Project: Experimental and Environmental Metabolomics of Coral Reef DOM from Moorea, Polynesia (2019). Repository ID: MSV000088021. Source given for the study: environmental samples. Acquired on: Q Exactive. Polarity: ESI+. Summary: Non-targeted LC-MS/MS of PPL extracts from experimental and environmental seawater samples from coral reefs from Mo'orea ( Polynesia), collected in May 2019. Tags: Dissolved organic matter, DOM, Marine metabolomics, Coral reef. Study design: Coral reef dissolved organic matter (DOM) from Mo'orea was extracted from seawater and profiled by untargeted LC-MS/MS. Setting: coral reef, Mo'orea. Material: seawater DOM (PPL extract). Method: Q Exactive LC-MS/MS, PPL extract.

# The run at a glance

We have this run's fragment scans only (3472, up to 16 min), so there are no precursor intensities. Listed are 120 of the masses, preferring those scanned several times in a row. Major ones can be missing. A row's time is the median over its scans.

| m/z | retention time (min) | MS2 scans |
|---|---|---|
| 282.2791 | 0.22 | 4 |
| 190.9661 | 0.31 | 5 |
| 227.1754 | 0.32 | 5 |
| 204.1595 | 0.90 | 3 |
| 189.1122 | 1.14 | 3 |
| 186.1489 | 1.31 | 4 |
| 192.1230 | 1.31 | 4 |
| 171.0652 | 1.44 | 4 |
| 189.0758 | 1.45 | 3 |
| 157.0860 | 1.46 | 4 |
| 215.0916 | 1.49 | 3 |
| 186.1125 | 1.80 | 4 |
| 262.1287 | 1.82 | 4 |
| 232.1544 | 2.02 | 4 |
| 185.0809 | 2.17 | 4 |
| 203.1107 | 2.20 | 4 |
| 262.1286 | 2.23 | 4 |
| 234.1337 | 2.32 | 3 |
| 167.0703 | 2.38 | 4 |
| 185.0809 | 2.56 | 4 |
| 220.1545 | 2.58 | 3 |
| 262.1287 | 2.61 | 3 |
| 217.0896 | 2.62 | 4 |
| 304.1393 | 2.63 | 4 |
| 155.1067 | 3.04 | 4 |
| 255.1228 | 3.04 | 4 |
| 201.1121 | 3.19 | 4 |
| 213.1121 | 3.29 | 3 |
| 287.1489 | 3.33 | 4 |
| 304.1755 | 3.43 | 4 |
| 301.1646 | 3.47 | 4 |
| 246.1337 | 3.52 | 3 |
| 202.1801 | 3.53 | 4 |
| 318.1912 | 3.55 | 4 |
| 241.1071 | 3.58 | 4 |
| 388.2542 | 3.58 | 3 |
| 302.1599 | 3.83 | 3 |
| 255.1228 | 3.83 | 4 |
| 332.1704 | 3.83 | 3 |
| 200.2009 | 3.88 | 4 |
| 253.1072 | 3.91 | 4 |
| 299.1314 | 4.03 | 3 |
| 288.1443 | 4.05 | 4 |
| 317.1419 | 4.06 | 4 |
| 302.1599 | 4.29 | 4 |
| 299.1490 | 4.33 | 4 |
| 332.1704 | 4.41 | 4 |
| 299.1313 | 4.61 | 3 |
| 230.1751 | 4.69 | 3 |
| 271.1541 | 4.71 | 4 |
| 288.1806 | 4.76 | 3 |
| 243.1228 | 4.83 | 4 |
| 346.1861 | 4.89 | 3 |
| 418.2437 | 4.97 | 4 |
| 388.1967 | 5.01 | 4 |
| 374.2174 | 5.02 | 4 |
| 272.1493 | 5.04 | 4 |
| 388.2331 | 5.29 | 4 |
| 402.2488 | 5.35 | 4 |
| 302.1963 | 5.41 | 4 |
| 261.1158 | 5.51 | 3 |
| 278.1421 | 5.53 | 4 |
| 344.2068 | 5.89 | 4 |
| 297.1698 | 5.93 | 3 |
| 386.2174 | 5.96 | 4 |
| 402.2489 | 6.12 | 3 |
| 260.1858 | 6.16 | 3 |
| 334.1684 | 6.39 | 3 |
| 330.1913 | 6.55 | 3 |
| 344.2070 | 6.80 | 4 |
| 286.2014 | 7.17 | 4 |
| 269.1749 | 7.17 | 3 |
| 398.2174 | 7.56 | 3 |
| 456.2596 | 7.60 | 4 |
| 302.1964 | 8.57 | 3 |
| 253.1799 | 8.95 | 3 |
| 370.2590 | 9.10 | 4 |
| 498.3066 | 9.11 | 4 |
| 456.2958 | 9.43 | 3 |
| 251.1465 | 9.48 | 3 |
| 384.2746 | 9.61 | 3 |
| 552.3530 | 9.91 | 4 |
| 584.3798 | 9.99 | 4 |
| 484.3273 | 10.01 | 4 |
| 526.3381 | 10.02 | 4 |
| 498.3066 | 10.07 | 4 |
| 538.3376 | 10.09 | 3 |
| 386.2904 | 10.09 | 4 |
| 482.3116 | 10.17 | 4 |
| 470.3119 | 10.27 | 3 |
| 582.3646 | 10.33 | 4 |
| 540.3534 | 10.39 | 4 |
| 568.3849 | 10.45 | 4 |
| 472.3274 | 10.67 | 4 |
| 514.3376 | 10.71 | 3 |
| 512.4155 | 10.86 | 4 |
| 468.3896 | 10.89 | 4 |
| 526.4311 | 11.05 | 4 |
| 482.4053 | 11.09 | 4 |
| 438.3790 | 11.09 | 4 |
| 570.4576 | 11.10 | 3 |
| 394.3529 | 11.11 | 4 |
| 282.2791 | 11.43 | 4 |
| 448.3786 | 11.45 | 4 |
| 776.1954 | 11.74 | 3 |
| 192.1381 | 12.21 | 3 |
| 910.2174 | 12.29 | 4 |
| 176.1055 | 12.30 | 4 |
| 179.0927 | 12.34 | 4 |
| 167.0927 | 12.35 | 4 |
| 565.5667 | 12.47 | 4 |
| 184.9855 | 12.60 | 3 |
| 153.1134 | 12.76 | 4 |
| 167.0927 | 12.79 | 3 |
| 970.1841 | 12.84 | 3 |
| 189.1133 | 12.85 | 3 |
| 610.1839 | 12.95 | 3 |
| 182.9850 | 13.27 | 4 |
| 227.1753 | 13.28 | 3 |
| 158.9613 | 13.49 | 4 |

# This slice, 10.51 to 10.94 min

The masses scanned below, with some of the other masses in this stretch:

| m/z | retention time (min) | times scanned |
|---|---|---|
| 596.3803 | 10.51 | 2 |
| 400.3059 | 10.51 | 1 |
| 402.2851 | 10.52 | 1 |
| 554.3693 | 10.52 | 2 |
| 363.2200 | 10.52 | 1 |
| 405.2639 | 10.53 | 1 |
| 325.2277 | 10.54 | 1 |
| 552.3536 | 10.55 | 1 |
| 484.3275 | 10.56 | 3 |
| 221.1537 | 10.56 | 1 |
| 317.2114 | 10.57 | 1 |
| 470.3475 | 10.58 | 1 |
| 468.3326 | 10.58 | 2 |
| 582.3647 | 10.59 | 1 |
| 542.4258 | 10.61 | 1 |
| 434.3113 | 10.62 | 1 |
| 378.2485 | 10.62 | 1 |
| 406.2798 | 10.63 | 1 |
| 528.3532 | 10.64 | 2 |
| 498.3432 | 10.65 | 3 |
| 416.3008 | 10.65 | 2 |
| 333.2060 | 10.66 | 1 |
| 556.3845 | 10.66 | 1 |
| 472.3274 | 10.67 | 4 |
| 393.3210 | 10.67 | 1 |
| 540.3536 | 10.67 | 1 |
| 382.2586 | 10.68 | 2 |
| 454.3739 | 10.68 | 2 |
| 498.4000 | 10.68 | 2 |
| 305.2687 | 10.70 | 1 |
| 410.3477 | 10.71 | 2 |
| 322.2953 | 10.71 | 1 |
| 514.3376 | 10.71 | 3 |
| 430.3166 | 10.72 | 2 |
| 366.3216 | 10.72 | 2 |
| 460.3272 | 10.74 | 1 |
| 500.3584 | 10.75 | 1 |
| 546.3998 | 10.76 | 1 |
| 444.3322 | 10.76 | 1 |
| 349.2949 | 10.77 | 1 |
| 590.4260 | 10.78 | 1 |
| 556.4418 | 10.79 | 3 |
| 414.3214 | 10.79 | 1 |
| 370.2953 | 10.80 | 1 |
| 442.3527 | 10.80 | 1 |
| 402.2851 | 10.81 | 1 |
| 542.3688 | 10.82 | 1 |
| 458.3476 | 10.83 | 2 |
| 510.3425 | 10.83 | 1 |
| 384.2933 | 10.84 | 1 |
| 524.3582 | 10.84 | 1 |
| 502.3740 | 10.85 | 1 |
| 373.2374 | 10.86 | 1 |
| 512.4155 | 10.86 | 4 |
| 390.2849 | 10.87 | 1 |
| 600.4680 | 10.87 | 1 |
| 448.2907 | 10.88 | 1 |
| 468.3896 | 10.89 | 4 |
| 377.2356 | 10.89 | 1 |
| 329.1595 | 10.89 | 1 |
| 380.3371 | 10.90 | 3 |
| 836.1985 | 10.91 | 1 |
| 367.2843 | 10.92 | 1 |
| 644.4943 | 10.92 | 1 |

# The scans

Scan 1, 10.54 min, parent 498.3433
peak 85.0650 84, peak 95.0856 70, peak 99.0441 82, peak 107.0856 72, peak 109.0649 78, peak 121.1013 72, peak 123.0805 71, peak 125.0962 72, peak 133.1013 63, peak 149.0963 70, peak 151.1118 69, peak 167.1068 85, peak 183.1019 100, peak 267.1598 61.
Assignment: Ion C27H48NO7+, likely [M+NH4]+ of C27H44O7; structure open.
Peak formulas, by exact mass:
  85.0650 C5H9O+
  95.0856 C7H11+
  99.0441 C5H7O2+
  107.0856 C8H11+
  109.0649 C7H9O+
  151.1118 C10H15O+
  267.1598 C15H23O4+

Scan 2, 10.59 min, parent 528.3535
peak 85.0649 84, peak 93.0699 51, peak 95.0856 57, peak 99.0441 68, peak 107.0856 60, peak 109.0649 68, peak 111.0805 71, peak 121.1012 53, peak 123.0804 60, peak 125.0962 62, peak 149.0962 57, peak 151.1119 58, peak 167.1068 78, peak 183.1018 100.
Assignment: Ion C28H50NO8+, likely [M+NH4]+ of C28H46O8; structure open.
Peak formulas, by exact mass:
  85.0649 C5H9O+
  93.0699 C7H9+
  95.0856 C7H11+
  99.0441 C5H7O2+
  107.0856 C8H11+
  109.0649 C7H9O+
  111.0805 C7H11O+
  151.1119 C10H15O+

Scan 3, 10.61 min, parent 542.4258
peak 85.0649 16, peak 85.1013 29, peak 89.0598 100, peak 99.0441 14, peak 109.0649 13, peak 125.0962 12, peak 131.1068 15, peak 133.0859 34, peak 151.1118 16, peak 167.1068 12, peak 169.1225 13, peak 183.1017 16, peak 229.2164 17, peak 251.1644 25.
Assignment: Ion C27H60NO9+, likely [M+NH4]+ of C27H56O9; structure open. Class: Organooxygen compounds. A better scan would help confirm this.
Ranked candidates for C27H56O9 [M+NH4]+:
  46% CCCCCCCCCCCOCCOCCOCCOCCOCCOCCOCCOCCO
  54% none of these
Peak formulas, by exact mass:
  85.0649 C5H9O+
  85.1013 C6H13+
  89.0598 C4H9O2+
  99.0441 C5H7O2+
  109.0649 C7H9O+
  131.1068 C7H15O2+
  151.1118 C10H15O+
  169.1225 C10H17O2+
  229.2164 C14H29O2+
  251.1644 C15H23O3+

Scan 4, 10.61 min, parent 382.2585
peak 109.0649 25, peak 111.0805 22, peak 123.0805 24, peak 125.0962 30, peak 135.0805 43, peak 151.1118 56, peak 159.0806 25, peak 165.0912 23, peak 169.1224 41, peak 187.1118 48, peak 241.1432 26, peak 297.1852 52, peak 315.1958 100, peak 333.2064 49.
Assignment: Ion formula C21H36NO5+; adduct and structure open.
Peak formulas, by exact mass:
  109.0649 C7H9O+
  111.0805 C7H11O+
  151.1118 C10H15O+
  159.0806 C11H11O+
  169.1224 C10H17O2+
  187.1118 C13H15O+
  241.1432 C13H21O4+
  297.1852 C20H25O2+
  315.1958 C20H27O3+
  333.2064 C20H29O4+

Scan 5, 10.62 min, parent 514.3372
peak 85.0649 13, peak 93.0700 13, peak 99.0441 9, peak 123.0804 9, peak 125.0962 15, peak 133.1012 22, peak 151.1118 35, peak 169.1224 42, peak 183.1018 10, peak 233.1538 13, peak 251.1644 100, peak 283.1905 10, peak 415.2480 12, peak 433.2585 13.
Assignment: Ion C27H48NO8+, likely [M+NH4]+ of C27H44O8; structure open.
Peak formulas, by exact mass:
  85.0649 C5H9O+
  93.0700 C7H9+
  99.0441 C5H7O2+
  151.1118 C10H15O+
  169.1224 C10H17O2+
  233.1538 C15H21O2+
  251.1644 C15H23O3+
  283.1905 C16H27O4+
  415.2480 C25H35O5+
  433.2585 C25H37O6+

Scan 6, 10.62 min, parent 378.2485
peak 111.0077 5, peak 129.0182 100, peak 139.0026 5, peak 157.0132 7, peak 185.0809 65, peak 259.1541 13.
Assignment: C18H32O7, seen as [M+NH4]+. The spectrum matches Tributyl citrate, O(CCCC)C(=O)CC(O)(CC(=O)OCCCC)C(=O)OCCCC (MSI level 2).
Peak formulas, by exact mass:
  111.0077 C5H3O3+
  129.0182 C5H5O4+
  157.0132 C6H5O5+
  185.0809 C9H13O4+
  259.1541 C13H23O5+

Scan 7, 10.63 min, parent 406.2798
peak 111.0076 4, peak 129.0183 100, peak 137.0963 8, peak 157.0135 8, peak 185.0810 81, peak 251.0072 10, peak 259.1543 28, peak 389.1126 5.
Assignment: [M+NH4]+ of C20H36O7; a weak lead is CCCCCCOC(=O)C(O)(CC(=O)OCCCC)CC(=O)OCCCC or something close to it. Class: Carboxylic acids and derivatives.
Ranked candidates for C20H36O7 [M+NH4]+:
  25% CCCCCCOC(=O)C(O)(CC(=O)OCCCC)CC(=O)OCCCC
  10% CCCCCCOC(=O)CC(O)(CC(=O)OCCCC)C(=O)OCCCC (in silico)
  65% none of these
Peak formulas, by exact mass:
  111.0076 C5H3O3+
  129.0183 C5H5O4+
  157.0135 C6H5O5+
  185.0810 C9H13O4+
  259.1543 C13H23O5+

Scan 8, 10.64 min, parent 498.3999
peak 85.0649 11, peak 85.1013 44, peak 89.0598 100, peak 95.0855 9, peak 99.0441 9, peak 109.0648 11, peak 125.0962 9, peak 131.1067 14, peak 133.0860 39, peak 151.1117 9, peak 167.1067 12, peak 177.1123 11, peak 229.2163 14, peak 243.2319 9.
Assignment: [M+NH4]+ of C25H52O8; a weak lead is CCCCCCCCCCCOCCOCCOCCOCCOCCOCCOCCO or something close to it.
Peak formulas, by exact mass:
  85.0649 C5H9O+
  85.1013 C6H13+
  89.0598 C4H9O2+
  95.0855 C7H11+
  99.0441 C5H7O2+
  109.0648 C7H9O+
  131.1067 C7H15O2+
  151.1117 C10H15O+
  177.1123 C8H17O4+
  229.2163 C14H29O2+
  243.2319 C15H31O2+

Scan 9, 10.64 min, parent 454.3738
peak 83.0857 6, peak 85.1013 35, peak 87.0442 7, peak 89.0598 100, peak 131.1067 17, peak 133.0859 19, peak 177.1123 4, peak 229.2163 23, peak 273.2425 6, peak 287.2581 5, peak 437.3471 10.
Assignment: [M+NH4]+ of C23H48O7; a weak lead is CCCCCCCCCCCOCCOCCOCCOCCOCCOCCO or something close to it. Class: Organooxygen compounds.
Peak formulas, by exact mass:
  83.0857 C6H11+
  85.1013 C6H13+
  87.0442 C4H7O2+
  89.0598 C4H9O2+
  131.1067 C7H15O2+
  177.1123 C8H17O4+
  229.2163 C14H29O2+
  437.3471 C23H49O7+ (loss of NH3)

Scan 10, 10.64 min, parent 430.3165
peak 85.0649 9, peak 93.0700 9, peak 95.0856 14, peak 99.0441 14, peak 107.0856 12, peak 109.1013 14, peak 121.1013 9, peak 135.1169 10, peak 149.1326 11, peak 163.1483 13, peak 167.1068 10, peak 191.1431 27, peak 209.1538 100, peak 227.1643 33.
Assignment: Ion C23H44NO6+, likely [M+NH4]+ of C23H40O6; structure open.
Peak formulas, by exact mass:
  85.0649 C5H9O+
  93.0700 C7H9+
  95.0856 C7H11+
  99.0441 C5H7O2+
  107.0856 C8H11+
  109.1013 C8H13+
  135.1169 C10H15+
  149.1326 C11H17+
  163.1483 C12H19+
  191.1431 C13H19O+
  209.1538 C13H21O2+
  227.1643 C13H23O3+

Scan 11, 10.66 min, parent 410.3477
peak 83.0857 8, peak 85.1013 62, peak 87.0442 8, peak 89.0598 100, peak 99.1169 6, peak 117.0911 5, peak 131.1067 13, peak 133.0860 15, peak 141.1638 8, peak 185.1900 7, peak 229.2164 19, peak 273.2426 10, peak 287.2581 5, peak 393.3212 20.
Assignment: [M+NH4]+ of C21H44O6; a weak lead is 2-[2-[2-[2-(2-undecoxyethoxy)ethoxy]ethoxy]ethoxy]ethanol, CCCCCCCCCCCOCCOCCOCCOCCOCCO or something close to it. Class: Organooxygen compounds.
Peak formulas, by exact mass:
  83.0857 C6H11+
  85.1013 C6H13+
  87.0442 C4H7O2+
  99.1169 C7H15+
  117.0911 C6H13O2+
  131.1067 C7H15O2+
  141.1638 C10H21+
  185.1900 C12H25O+
  393.3212 C21H45O6+ (loss of NH3)

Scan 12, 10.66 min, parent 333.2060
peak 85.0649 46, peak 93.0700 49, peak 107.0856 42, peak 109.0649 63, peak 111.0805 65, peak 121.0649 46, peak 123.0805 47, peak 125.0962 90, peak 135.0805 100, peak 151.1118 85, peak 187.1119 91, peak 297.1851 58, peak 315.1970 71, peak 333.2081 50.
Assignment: Ion formula C20H29O4+; adduct and structure open.
Peak formulas, by exact mass:
  85.0649 C5H9O+
  93.0700 C7H9+
  107.0856 C8H11+
  109.0649 C7H9O+
  111.0805 C7H11O+
  151.1118 C10H15O+
  187.1119 C13H15O+
  297.1851 C20H25O2+ (loss of 2 H2O)
  333.2081 C20H29O4+ (precursor)

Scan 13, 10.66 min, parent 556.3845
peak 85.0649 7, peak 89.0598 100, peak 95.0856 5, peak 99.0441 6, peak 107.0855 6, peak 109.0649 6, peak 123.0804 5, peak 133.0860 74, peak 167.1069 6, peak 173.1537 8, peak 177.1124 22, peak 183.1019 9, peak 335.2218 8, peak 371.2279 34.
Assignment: Ion C30H54NO8+, likely [M+NH4]+ of C30H50O8; structure open. A better scan would help confirm this.
Peak formulas, by exact mass:
  85.0649 C5H9O+
  95.0856 C7H11+
  99.0441 C5H7O2+
  107.0855 C8H11+
  109.0649 C7H9O+
  173.1537 C10H21O2+
  335.2218 C20H31O4+

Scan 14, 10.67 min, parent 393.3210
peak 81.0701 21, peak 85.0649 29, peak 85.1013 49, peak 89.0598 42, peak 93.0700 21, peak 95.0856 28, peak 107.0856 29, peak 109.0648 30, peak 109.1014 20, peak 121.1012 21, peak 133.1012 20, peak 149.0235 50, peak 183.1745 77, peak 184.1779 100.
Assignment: Elutes with scan 11, and together they fit one molecule, C21H44O6, as [M+NH4]+ there and [M+H]+ here. So this ion is probably C21H45O6+.
Peak formulas, by exact mass:
  81.0701 C6H9+
  85.0649 C5H9O+
  85.1013 C6H13+
  93.0700 C7H9+
  95.0856 C7H11+
  107.0856 C8H11+
  109.0648 C7H9O+
  109.1014 C8H13+
  183.1745 C12H23O+

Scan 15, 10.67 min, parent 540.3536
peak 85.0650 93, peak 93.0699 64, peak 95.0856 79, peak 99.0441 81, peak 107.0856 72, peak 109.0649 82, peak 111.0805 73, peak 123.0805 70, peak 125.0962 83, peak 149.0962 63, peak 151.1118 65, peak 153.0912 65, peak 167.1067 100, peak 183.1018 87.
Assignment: Ion C29H50NO8+, likely [M+NH4]+ of C29H46O8; structure open.
Peak formulas, by exact mass:
  85.0650 C5H9O+
  93.0699 C7H9+
  95.0856 C7H11+
  99.0441 C5H7O2+
  107.0856 C8H11+
  109.0649 C7H9O+
  111.0805 C7H11O+
  151.1118 C10H15O+

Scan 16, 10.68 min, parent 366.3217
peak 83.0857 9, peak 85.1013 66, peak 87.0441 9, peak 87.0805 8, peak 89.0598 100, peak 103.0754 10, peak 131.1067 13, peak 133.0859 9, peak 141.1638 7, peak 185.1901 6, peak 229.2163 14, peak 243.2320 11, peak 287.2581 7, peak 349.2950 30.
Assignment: Ion C19H44NO5+, likely [M+NH4]+ of C19H40O5; structure open. Class: Organooxygen compounds.
Peak formulas, by exact mass:
  83.0857 C6H11+
  85.1013 C6H13+
  87.0441 C4H7O2+
  87.0805 C5H11O+
  103.0754 C5H11O2+
  131.1067 C7H15O2+
  141.1638 C10H21+
  185.1901 C12H25O+
  287.2581 C17H35O3+
  349.2950 C19H41O5+ (loss of NH3)

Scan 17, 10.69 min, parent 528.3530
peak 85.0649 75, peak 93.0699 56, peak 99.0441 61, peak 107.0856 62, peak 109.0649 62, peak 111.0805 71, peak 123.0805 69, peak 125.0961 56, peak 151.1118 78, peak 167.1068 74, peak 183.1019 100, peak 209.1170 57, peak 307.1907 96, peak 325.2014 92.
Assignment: Ion C28H50NO8+, likely [M+NH4]+ of C28H46O8; structure open.
Peak formulas, by exact mass:
  85.0649 C5H9O+
  93.0699 C7H9+
  99.0441 C5H7O2+
  107.0856 C8H11+
  109.0649 C7H9O+
  111.0805 C7H11O+
  151.1118 C10H15O+
  209.1170 C12H17O3+
  307.1907 C18H27O4+
  325.2014 C18H29O5+

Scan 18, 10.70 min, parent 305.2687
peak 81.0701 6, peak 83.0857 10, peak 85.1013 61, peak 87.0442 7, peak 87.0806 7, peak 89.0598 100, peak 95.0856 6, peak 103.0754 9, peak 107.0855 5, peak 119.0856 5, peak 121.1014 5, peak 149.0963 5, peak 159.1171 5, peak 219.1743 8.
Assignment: Ion C17H37O4+, likely [M+H]+ of C17H36O4; structure open. Class: Organooxygen compounds.
Peak formulas, by exact mass:
  81.0701 C6H9+
  83.0857 C6H11+
  85.1013 C6H13+
  87.0442 C4H7O2+
  87.0806 C5H11O+
  95.0856 C7H11+
  103.0754 C5H11O2+
  107.0855 C8H11+
  119.0856 C9H11+

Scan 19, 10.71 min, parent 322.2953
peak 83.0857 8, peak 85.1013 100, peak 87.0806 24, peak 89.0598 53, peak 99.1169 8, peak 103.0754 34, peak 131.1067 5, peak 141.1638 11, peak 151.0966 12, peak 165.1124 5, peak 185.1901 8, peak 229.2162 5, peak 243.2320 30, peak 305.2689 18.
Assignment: Appears at about the same time as scan 18, and the two masses fit one molecule, C17H36O4, as [M+H]+ there and [M+NH4]+ here. That would make the ion C17H40NO4+.
Ranked candidates for C17H36O4 [M+NH4]+:
  21% 2-[2-(2-undecoxyethoxy)ethoxy]ethanol, CCCCCCCCCCCOCCOCCOCCO
  79% none of these
Peak formulas, by exact mass:
  83.0857 C6H11+
  85.1013 C6H13+
  87.0806 C5H11O+
  99.1169 C7H15+
  103.0754 C5H11O2+
  131.1067 C7H15O2+
  141.1638 C10H21+
  151.0966 C6H15O4+
  165.1124 C7H17O4+
  229.2162 C14H29O2+
  243.2320 C15H31O2+
  305.2689 C17H37O4+ (loss of NH3)

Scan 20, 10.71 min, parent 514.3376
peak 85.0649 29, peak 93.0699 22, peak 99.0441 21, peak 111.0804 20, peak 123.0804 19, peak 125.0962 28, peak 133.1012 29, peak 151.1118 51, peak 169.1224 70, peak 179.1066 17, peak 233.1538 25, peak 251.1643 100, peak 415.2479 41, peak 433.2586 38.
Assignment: Ion C27H48NO8+, likely [M+NH4]+ of C27H44O8; structure open.
Peak formulas, by exact mass:
  85.0649 C5H9O+
  93.0699 C7H9+
  99.0441 C5H7O2+
  111.0804 C7H11O+
  151.1118 C10H15O+
  169.1224 C10H17O2+
  179.1066 C11H15O2+
  233.1538 C15H21O2+
  251.1643 C15H23O3+
  415.2479 C25H35O5+
  433.2586 C25H37O6+

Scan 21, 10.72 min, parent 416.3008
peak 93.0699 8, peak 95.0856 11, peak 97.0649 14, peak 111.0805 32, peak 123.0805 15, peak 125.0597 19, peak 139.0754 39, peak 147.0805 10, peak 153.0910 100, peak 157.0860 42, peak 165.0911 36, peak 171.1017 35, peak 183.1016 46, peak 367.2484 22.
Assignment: Ion C22H42NO6+, likely [M+NH4]+ of C22H38O6; structure open.
Peak formulas, by exact mass:
  93.0699 C7H9+
  95.0856 C7H11+
  97.0649 C6H9O+
  111.0805 C7H11O+
  147.0805 C10H11O+
  157.0860 C8H13O3+
  171.1017 C9H15O3+
  367.2484 C21H35O5+

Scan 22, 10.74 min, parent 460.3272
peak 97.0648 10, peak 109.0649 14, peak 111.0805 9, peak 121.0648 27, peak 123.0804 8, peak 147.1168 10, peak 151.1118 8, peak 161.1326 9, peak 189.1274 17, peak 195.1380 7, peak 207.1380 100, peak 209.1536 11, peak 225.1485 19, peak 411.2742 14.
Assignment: Ion C24H46NO7+, likely [M+NH4]+ of C24H42O7; structure open.
Peak formulas, by exact mass:
  97.0648 C6H9O+
  109.0649 C7H9O+
  111.0805 C7H11O+
  147.1168 C11H15+
  151.1118 C10H15O+
  161.1326 C12H17+
  189.1274 C13H17O+
  195.1380 C12H19O2+
  207.1380 C13H19O2+
  209.1536 C13H21O2+
  225.1485 C13H21O3+
  411.2742 C23H39O6+

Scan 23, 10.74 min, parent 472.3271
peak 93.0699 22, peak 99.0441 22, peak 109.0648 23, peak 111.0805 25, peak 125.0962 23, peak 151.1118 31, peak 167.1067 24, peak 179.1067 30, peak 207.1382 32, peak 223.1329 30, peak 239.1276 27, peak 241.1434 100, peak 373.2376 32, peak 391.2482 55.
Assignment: Ion C25H46NO7+, likely [M+NH4]+ of C25H42O7; structure open.
Peak formulas, by exact mass:
  93.0699 C7H9+
  99.0441 C5H7O2+
  109.0648 C7H9O+
  111.0805 C7H11O+
  151.1118 C10H15O+
  179.1067 C11H15O2+
  207.1382 C13H19O2+
  223.1329 C13H19O3+
  239.1276 C13H19O4+
  241.1434 C13H21O4+
  373.2376 C23H33O4+
  391.2482 C23H35O5+

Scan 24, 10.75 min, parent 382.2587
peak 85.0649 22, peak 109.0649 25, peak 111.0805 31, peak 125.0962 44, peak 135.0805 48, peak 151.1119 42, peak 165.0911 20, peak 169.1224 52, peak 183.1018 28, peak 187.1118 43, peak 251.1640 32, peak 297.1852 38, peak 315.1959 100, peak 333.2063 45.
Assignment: Ion formula C21H36NO5+; adduct and structure open.
Peak formulas, by exact mass:
  85.0649 C5H9O+
  109.0649 C7H9O+
  111.0805 C7H11O+
  151.1119 C10H15O+
  169.1224 C10H17O2+
  187.1118 C13H15O+
  251.1640 C15H23O3+
  297.1852 C20H25O2+
  315.1959 C20H27O3+
  333.2063 C20H29O4+

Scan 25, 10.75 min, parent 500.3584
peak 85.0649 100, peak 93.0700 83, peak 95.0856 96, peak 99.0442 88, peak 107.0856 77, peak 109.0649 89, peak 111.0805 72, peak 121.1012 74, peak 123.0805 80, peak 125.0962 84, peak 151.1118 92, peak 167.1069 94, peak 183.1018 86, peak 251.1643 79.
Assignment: Ion C27H50NO7+, likely [M+NH4]+ of C27H46O7; structure open.
Peak formulas, by exact mass:
  85.0649 C5H9O+
  93.0700 C7H9+
  95.0856 C7H11+
  99.0442 C5H7O2+
  107.0856 C8H11+
  109.0649 C7H9O+
  111.0805 C7H11O+
  151.1118 C10H15O+
  251.1643 C15H23O3+

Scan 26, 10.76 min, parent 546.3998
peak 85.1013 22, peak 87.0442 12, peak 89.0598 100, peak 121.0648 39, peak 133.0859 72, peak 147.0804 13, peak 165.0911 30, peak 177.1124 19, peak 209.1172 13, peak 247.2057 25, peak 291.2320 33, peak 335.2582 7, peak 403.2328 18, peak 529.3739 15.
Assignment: [M+NH4]+ of C29H52O8; a weak lead is CCCCCCCCCc1ccc(OCCOCCOCCOCCOCCOCCOCCO)cc1 or something close to it.
Ranked candidates for C29H52O8 [M+NH4]+:
  22% CCCCCCCCCc1ccc(OCCOCCOCCOCCOCCOCCOCCO)cc1
  18% CCCCCCC(C)(C)c1ccc(OCCOCCOCCOCCOCCOCCOCCO)cc1
  60% none of these
Peak formulas, by exact mass:
  85.1013 C6H13+
  87.0442 C4H7O2+
  147.0804 C10H11O+
  209.1172 C12H17O3+
  247.2057 C17H27O+
  291.2320 C19H31O2+
  403.2328 C20H35O8+
  529.3739 C29H53O8+ (loss of NH3)

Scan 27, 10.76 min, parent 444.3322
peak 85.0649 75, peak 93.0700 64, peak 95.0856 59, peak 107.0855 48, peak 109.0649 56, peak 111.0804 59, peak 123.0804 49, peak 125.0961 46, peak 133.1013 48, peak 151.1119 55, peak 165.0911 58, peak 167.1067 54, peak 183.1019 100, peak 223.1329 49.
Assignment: Best ion formula, uncertain: C24H46NO6+.
Peak formulas, by exact mass:
  85.0649 C5H9O+
  93.0700 C7H9+
  95.0856 C7H11+
  107.0855 C8H11+
  109.0649 C7H9O+
  111.0804 C7H11O+
  151.1119 C10H15O+
  223.1329 C13H19O3+

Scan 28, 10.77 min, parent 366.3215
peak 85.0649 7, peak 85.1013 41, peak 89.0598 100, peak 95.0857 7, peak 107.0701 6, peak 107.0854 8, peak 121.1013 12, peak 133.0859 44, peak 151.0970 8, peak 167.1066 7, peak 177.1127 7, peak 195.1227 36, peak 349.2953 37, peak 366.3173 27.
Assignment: Ion C19H44NO5+, likely [M+NH4]+ of C19H40O5; structure open. Class: Organooxygen compounds.
Peak formulas, by exact mass:
  85.0649 C5H9O+
  85.1013 C6H13+
  95.0857 C7H11+
  107.0701 C4H11O3+
  107.0854 C8H11+
  151.0970 C6H15O4+
  195.1227 C8H19O5+
  349.2953 C19H41O5+ (loss of NH3)
  366.3173 C19H44NO5+ (precursor)

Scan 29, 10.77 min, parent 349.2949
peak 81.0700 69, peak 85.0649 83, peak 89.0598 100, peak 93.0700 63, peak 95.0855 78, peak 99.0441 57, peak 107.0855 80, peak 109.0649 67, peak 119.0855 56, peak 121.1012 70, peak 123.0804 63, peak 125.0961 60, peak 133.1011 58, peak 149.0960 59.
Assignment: Elutes with scan 16, and together they fit one molecule, C19H40O5, as [M+NH4]+ there and [M+H]+ here. That would make the ion C19H41O5+.
Peak formulas, by exact mass:
  81.0700 C6H9+
  85.0649 C5H9O+
  93.0700 C7H9+
  95.0855 C7H11+
  99.0441 C5H7O2+
  107.0855 C8H11+
  109.0649 C7H9O+
  119.0855 C9H11+

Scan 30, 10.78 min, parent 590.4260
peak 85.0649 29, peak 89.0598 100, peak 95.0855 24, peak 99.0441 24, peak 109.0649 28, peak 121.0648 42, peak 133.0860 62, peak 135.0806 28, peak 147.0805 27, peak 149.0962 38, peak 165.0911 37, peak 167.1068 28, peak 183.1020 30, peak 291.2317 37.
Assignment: [M+NH4]+ of C31H56O9; a weak lead is CCCCCCCCCc1ccc(OCCOCCOCCOCCOCCOCCOCCOCCO)cc1 or something close to it.
Ranked candidates for C31H56O9 [M+NH4]+:
  9% CCCCCCCCCc1ccc(OCCOCCOCCOCCOCCOCCOCCOCCO)cc1
  6% CCCCCCC(C)(C)c1ccc(OCCOCCOCCOCCOCCOCCOCCOCCO)cc1
  3% CCCCCCCCCc1ccccc1OCCOCCOCCOCCOCCOCCOCCOCCO
  82% none of these
Peak formulas, by exact mass:
  85.0649 C5H9O+
  95.0855 C7H11+
  99.0441 C5H7O2+
  109.0649 C7H9O+
  147.0805 C10H11O+
  291.2317 C19H31O2+

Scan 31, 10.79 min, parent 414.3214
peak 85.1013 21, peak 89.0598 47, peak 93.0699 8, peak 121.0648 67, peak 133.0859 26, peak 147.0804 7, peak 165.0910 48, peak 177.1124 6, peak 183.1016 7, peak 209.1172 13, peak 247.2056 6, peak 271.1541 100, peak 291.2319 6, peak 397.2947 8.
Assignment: Ion C23H44NO5+, likely [M+NH4]+ of C23H40O5; structure open.
Peak formulas, by exact mass:
  85.1013 C6H13+
  93.0699 C7H9+
  147.0804 C10H11O+
  209.1172 C12H17O3+
  271.1541 C14H23O5+
  397.2947 C23H41O5+ (loss of NH3)

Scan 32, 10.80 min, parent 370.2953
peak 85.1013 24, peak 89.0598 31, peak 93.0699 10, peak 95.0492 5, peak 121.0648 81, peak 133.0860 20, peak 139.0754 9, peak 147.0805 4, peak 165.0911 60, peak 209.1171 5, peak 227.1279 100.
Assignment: Ion C21H40NO4+, likely [M+NH4]+ of C21H36O4; structure open. Class: Phenol ethers.
Ranked candidates for C21H36O4 [M+NH4]+:
  29% CCCCCCC(C)(C)c1ccc(OCCOCCOCCO)cc1
  71% none of these
Peak formulas, by exact mass:
  85.1013 C6H13+
  93.0699 C7H9+
  95.0492 C6H7O+
  147.0805 C10H11O+
  227.1279 C12H19O4+

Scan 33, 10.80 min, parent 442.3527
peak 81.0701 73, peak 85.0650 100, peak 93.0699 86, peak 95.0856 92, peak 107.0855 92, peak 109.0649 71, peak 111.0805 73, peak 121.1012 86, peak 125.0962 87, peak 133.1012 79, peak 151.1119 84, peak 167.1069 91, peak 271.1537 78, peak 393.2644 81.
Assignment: Ion C25H48NO5+, likely [M+NH4]+ of C25H44O5; structure open.
Peak formulas, by exact mass:
  81.0701 C6H9+
  85.0650 C5H9O+
  93.0699 C7H9+
  95.0856 C7H11+
  107.0855 C8H11+
  109.0649 C7H9O+
  111.0805 C7H11O+
  151.1119 C10H15O+
  271.1537 C14H23O5+

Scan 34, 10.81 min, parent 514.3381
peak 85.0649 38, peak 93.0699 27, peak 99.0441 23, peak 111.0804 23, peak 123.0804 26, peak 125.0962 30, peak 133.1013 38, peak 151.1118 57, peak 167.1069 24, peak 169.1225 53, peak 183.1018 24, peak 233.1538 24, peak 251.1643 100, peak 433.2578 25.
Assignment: Ion C27H48NO8+, likely [M+NH4]+ of C27H44O8; structure open.
Peak formulas, by exact mass:
  85.0649 C5H9O+
  93.0699 C7H9+
  99.0441 C5H7O2+
  111.0804 C7H11O+
  151.1118 C10H15O+
  169.1225 C10H17O2+
  233.1538 C15H21O2+
  251.1643 C15H23O3+
  433.2578 C25H37O6+

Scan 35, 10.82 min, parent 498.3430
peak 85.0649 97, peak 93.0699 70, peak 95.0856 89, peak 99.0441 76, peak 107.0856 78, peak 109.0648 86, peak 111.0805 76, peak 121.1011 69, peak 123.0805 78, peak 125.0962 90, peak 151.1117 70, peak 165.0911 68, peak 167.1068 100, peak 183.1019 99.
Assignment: Ion C27H48NO7+, likely [M+NH4]+ of C27H44O7; structure open.
Peak formulas, by exact mass:
  85.0649 C5H9O+
  93.0699 C7H9+
  95.0856 C7H11+
  99.0441 C5H7O2+
  107.0856 C8H11+
  109.0648 C7H9O+
  111.0805 C7H11O+
  151.1117 C10H15O+

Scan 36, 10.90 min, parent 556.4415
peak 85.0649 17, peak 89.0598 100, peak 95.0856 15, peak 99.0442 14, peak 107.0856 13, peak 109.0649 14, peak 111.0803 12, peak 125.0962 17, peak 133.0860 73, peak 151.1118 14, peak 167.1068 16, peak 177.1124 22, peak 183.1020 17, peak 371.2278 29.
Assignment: Ion C28H62NO9+, likely [M+NH4]+ of C28H58O9; structure open. Class: Organooxygen compounds.
Ranked candidates for C28H58O9 [M+NH4]+:
  50% Octaethylene glycol monododecyl ether, CCCCCCCCCCCCOCCOCCOCCOCCOCCOCCOCCOCCO
  50% none of these
Peak formulas, by exact mass:
  85.0649 C5H9O+
  89.0598 C4H9O2+
  95.0856 C7H11+
  99.0442 C5H7O2+
  107.0856 C8H11+
  109.0649 C7H9O+
  111.0803 C7H11O+
  151.1118 C10H15O+
  177.1124 C8H17O4+
  371.2278 C16H35O9+

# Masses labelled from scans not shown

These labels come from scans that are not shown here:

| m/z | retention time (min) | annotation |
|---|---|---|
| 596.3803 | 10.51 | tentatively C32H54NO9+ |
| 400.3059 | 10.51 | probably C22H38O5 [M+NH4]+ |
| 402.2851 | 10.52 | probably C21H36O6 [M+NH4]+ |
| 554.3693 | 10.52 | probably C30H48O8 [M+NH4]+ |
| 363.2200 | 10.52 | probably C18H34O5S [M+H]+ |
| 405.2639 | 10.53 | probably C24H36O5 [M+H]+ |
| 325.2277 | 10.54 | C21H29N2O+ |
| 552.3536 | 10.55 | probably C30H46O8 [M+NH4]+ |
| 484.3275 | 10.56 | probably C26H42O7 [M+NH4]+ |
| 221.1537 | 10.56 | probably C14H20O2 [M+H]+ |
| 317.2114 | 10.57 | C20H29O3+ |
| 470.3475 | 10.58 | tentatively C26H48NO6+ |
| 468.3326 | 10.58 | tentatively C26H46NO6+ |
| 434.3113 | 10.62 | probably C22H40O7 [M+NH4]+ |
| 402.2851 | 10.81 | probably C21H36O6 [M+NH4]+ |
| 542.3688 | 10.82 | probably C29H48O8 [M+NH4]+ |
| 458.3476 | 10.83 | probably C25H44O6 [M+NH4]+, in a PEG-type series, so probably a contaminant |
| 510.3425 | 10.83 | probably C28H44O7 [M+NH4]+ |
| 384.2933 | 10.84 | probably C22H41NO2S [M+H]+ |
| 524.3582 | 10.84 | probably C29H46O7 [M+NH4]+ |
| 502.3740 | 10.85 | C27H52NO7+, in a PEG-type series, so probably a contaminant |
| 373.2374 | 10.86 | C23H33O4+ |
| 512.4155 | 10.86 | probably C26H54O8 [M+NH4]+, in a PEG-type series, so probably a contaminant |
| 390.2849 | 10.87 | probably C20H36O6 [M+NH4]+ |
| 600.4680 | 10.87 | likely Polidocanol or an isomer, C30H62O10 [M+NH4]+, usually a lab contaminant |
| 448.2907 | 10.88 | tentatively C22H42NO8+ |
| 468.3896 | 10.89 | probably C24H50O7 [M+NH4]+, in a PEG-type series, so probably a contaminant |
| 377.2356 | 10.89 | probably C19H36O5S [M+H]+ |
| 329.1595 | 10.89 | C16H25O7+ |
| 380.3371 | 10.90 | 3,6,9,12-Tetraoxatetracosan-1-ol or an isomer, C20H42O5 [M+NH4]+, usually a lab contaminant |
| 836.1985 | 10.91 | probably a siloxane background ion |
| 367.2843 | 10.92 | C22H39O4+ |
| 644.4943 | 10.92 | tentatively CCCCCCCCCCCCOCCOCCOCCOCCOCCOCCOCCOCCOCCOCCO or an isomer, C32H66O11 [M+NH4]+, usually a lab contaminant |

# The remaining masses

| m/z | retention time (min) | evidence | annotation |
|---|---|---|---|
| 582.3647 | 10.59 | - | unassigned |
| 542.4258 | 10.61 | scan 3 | probably C27H56O9 [M+NH4]+, in a PEG-type series, so probably a contaminant |
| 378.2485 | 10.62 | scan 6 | putatively Tributyl citrate, C18H32O7 [M+NH4]+, usually a lab contaminant |
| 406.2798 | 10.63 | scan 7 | tentatively CCCCCCOC(=O)C(O)(CC(=O)OCCCC)CC(=O)OCCCC or an isomer, C20H36O7 [M+NH4]+, usually a lab contaminant |
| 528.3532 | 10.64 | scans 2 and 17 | probably C28H46O8 [M+NH4]+ |
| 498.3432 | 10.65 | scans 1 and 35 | probably C27H44O7 [M+NH4]+ |
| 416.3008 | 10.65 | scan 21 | probably C22H38O6 [M+NH4]+ |
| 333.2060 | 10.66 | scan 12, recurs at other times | C20H29O4+ (perhaps background, or a peak's tail) |
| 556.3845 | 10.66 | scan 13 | probably C30H50O8 [M+NH4]+ |
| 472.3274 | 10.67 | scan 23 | probably C25H42O7 [M+NH4]+ |
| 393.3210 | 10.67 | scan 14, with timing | probably [M+H]+ of the molecule that gives 410.3477 (C21H44O6), usually a lab contaminant |
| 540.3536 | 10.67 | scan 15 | probably C29H46O8 [M+NH4]+ |
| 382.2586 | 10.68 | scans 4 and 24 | C21H36NO5+ |
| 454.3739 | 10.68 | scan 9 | tentatively CCCCCCCCCCCOCCOCCOCCOCCOCCOCCO or an isomer, C23H48O7 [M+NH4]+, usually a lab contaminant |
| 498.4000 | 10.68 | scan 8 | tentatively CCCCCCCCCCCOCCOCCOCCOCCOCCOCCOCCO or an isomer, C25H52O8 [M+NH4]+, usually a lab contaminant |
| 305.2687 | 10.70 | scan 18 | probably C17H36O4 [M+H]+ |
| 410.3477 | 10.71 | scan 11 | tentatively 2-[2-[2-[2-(2-undecoxyethoxy)ethoxy]ethoxy]ethoxy]ethanol or an isomer, C21H44O6 [M+NH4]+, usually a lab contaminant |
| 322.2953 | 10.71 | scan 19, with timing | probably [M+NH4]+ of the molecule that gives 305.2687 (C17H36O4) |
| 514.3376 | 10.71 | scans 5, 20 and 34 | probably C27H44O8 [M+NH4]+ |
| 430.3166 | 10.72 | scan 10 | probably C23H40O6 [M+NH4]+ |
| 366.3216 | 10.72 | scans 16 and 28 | probably C19H40O5 [M+NH4]+, in a PEG-type series, so probably a contaminant |
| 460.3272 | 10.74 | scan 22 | probably C24H42O7 [M+NH4]+ |
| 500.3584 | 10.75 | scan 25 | probably C27H46O7 [M+NH4]+ |
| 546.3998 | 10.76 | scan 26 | tentatively CCCCCCCCCc1ccc(OCCOCCOCCOCCOCCOCCOCCO)cc1 or an isomer, C29H52O8 [M+NH4]+, usually a lab contaminant |
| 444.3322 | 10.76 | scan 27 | tentatively C24H46NO6+ |
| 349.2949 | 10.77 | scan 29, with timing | probably [M+H]+ of the molecule that gives 366.3216 (C19H40O5), in a PEG-type series, so probably a contaminant |
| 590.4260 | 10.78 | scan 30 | tentatively CCCCCCCCCc1ccc(OCCOCCOCCOCCOCCOCCOCCOCCO)cc1 or an isomer, C31H56O9 [M+NH4]+, usually a lab contaminant |
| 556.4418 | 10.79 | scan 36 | probably C28H58O9 [M+NH4]+, in a PEG-type series, so probably a contaminant |
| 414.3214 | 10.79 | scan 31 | probably C23H40O5 [M+NH4]+, in a PEG-type series, so probably a contaminant |
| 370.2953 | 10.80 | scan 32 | probably C21H36O4 [M+NH4]+, in a PEG-type series, so probably a contaminant |
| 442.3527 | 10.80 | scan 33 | probably C25H44O5 [M+NH4]+ |

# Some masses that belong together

- At 10.70 min, 2 masses probably come from one molecule, C17H36O4: 305.2687 [M+H]+ and 322.2953 [M+NH4]+.
- At 10.71 min, 2 masses probably come from one molecule, tentatively 2-[2-[2-[2-(2-undecoxyethoxy)ethoxy]ethoxy]ethoxy]ethanol or an isomer (C21H44O6), usually a lab contaminant: 410.3477 [M+NH4]+ and 393.3210 [M+H]+.
- At 10.72 min, 2 masses probably come from one molecule, C19H40O5, in a PEG-type series, so probably a contaminant: 366.3216 [M+NH4]+ and 349.2949 [M+H]+.